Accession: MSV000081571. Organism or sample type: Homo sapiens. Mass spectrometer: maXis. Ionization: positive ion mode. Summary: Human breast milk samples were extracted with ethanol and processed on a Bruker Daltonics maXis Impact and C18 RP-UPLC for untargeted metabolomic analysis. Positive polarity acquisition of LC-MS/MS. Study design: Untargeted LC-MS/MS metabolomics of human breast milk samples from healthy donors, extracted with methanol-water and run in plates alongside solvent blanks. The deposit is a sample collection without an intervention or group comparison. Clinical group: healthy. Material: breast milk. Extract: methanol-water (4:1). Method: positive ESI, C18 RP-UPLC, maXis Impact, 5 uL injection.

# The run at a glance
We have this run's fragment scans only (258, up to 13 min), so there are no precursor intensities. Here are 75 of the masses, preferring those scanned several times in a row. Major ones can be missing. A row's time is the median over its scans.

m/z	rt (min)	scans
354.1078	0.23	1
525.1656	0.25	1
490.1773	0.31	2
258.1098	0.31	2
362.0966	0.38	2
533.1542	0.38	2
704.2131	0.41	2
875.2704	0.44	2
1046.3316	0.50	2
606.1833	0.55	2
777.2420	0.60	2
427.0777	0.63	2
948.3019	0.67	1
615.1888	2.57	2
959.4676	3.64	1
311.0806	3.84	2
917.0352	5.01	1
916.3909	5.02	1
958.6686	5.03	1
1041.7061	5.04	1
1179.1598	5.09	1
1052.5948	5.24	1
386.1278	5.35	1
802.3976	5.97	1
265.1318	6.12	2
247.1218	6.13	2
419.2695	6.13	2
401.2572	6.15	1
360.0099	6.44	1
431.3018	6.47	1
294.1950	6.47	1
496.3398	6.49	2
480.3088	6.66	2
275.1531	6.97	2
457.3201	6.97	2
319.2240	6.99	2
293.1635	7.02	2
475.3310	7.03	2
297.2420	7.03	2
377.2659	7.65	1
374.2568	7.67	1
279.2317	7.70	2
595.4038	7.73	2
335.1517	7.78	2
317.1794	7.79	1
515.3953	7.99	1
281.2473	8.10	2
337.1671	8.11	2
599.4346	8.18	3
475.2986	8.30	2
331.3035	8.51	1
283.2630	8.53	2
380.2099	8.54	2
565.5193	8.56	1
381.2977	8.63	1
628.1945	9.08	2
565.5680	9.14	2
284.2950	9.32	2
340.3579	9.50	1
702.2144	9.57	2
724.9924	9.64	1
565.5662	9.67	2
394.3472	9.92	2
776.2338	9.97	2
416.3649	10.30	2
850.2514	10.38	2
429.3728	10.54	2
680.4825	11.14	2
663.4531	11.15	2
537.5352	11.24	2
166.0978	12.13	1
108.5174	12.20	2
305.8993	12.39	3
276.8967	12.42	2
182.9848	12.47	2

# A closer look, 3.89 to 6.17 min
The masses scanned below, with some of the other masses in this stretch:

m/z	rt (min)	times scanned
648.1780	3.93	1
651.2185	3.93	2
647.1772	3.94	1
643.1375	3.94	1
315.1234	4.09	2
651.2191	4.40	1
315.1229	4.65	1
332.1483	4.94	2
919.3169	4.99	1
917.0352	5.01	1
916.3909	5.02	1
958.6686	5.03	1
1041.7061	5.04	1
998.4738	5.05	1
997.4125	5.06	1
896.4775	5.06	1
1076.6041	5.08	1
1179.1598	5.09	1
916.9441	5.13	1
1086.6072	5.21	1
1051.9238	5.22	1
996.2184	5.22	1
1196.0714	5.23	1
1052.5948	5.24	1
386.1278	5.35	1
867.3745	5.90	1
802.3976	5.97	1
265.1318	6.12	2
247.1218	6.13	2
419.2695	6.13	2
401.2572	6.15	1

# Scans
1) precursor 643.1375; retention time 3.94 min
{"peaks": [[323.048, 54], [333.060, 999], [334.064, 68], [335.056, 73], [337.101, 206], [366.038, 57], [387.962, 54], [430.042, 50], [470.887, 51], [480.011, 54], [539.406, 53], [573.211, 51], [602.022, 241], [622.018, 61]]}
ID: Best ion formula, uncertain: C24H28N8NaO8S2+. This scan alone may not settle the call. Estimated probability 0.75.

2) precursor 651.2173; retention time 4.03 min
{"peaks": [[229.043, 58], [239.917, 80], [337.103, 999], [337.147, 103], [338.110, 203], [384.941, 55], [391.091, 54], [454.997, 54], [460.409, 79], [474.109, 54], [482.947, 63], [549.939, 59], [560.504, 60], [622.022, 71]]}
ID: [2M+Na]+ of C18H18O5; best candidate, uncertain: Diethylene glycol dibenzoate, O=C(OCCOCCOC(=O)c1ccccc1)c1ccccc1. Another ion of the same compound would help confirm this. Estimated probability 0.57.
Assigned peaks:
338.110 C27H14+•

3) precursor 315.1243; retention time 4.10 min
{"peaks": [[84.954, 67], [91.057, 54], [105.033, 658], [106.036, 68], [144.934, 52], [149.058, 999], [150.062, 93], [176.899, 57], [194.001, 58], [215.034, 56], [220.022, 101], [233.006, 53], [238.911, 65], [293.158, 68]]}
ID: Ion formula C18H19O5+; adduct and structure open. This scan alone may not settle the call.

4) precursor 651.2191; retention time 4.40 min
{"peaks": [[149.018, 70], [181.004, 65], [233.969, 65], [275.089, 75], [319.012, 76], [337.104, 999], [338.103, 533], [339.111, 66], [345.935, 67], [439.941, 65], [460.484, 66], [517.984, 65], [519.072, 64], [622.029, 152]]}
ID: Best ion formula, uncertain: C36H36NaO10+. Estimated probability 0.73.
Assigned peaks:
337.104 C18H18NaO5+
275.089 C13H16NaO5+

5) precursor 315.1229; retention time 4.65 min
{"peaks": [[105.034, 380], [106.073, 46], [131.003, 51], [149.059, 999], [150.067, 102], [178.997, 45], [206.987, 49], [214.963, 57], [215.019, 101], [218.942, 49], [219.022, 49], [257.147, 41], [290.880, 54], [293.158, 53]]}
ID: Likely Diethylene glycol dibenzoate, O=C(OCCOCCOC(=O)c1ccccc1)c1ccccc1 or a close isomer (C18H18O5, [M+H]+). This scan alone may not settle the call. Estimated probability 0.71.
Assigned peaks:
150.067 C9H10O2+•
149.059 C9H9O2+
105.034 C7H5O+
Candidates for C18H18O5 [M+H]+, with the chance of each:
Diethylene glycol dibenzoate, O=C(OCCOCCOC(=O)c1ccccc1)c1ccccc1: 0.43
other: 0.57

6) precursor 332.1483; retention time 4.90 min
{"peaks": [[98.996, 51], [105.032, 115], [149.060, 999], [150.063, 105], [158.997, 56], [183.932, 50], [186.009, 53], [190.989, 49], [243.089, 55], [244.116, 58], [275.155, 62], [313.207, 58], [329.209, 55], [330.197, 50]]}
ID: Likely Diethylene glycol dibenzoate, O=C(OCCOCCOC(=O)c1ccccc1)c1ccccc1 (C18H18O5, [M+NH4]+). This scan alone may not settle the call. Estimated probability 0.85.
Assigned peaks:
149.060 C9H9O2+ (*CCOC(=O)c1ccccc1)
Candidates for C18H18O5 [M+NH4]+, with the chance of each:
Diethylene glycol dibenzoate, O=C(OCCOCCOC(=O)c1ccccc1)c1ccccc1: 0.85
other: 0.15

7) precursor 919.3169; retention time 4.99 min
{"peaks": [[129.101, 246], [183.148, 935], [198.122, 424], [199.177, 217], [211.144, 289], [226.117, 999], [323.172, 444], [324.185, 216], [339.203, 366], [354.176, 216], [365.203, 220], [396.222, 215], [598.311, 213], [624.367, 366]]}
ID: Formula: undetermined. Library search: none.

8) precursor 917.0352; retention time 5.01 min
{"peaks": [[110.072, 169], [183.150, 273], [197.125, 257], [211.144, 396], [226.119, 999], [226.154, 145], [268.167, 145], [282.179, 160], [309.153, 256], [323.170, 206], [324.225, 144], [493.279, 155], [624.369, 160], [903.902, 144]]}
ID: Formula: undetermined. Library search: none.

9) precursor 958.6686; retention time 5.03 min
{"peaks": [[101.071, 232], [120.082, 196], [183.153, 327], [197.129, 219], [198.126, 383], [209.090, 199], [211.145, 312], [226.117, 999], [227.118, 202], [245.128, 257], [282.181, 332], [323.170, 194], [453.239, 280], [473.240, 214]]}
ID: Small ions: 120.082 C8H10N+, 101.071 C4H9N2O+. Formula: undetermined. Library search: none.

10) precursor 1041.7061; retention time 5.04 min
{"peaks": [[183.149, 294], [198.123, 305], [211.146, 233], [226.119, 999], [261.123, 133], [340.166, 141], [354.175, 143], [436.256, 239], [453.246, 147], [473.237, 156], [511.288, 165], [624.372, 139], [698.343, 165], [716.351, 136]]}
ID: Formula: undetermined. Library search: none.

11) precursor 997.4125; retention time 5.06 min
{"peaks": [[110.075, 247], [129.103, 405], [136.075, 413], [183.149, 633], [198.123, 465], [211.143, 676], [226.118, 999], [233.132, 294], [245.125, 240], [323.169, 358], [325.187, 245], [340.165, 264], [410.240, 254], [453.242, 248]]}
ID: Small ions: 129.103 C6H13N2O+. Formula: undetermined. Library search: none.

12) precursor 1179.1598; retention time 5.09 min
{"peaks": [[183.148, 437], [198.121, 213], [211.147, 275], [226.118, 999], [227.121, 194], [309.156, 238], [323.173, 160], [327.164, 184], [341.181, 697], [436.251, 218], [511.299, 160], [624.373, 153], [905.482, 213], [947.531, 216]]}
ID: Formula: undetermined. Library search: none.

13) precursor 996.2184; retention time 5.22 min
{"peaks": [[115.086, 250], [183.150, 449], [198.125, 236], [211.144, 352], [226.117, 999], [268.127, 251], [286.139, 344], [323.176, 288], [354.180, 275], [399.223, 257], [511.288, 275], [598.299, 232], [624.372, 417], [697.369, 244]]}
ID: Small ions: 115.086 C5H11N2O+. Formula: undetermined. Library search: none.

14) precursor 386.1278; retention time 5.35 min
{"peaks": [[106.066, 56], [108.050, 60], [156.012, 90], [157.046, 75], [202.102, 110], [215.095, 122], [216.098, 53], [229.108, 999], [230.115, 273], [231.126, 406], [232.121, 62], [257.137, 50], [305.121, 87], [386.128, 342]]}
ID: Ion C18H20N5O3S+, likely [M+H]+ of C18H19N5O3S; structure open. Estimated probability 0.77.
Assigned peaks:
386.128 precursor
231.126 C14H17NO2+•
230.115 C12H14N4O+•
229.108 C12H13N4O+
215.095 C13H13NO2+•

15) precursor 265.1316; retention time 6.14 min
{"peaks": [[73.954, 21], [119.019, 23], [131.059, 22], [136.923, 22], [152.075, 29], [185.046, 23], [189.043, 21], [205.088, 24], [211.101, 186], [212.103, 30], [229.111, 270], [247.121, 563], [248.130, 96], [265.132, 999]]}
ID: Losses from the precursor: H2O to 247.121, 2 H2O to 229.111, 3 H2O to 211.101. Formula: undetermined. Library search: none.

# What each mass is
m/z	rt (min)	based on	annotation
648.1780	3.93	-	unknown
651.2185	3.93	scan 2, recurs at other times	tentatively Diethylene glycol dibenzoate, C18H18O5 [2M+Na]+, usually a lab contaminant (perhaps background, or a peak's tail)
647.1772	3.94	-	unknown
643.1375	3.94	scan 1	tentatively C24H28N8NaO8S2+
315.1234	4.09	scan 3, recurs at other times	probably C18H19O5+ (perhaps background, or a peak's tail)
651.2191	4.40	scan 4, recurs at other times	tentatively C36H36NaO10+ (perhaps background, or a peak's tail)
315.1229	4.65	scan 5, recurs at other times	likely Diethylene glycol dibenzoate or an isomer, C18H18O5 [M+H]+, usually a lab contaminant (perhaps background, or a peak's tail)
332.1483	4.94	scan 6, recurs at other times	likely Diethylene glycol dibenzoate, C18H18O5 [M+NH4]+, usually a lab contaminant (perhaps background, or a peak's tail)
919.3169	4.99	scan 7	unknown
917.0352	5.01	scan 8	unknown
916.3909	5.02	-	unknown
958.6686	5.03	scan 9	unknown
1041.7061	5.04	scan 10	unknown
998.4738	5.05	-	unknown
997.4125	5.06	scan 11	unknown
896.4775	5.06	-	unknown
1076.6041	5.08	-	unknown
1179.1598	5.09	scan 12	unknown
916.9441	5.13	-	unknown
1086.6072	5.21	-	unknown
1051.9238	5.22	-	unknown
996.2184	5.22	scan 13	unknown
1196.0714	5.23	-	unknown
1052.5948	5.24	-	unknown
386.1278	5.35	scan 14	probably C18H19N5O3S [M+H]+
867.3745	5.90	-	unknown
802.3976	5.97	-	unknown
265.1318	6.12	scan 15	unknown
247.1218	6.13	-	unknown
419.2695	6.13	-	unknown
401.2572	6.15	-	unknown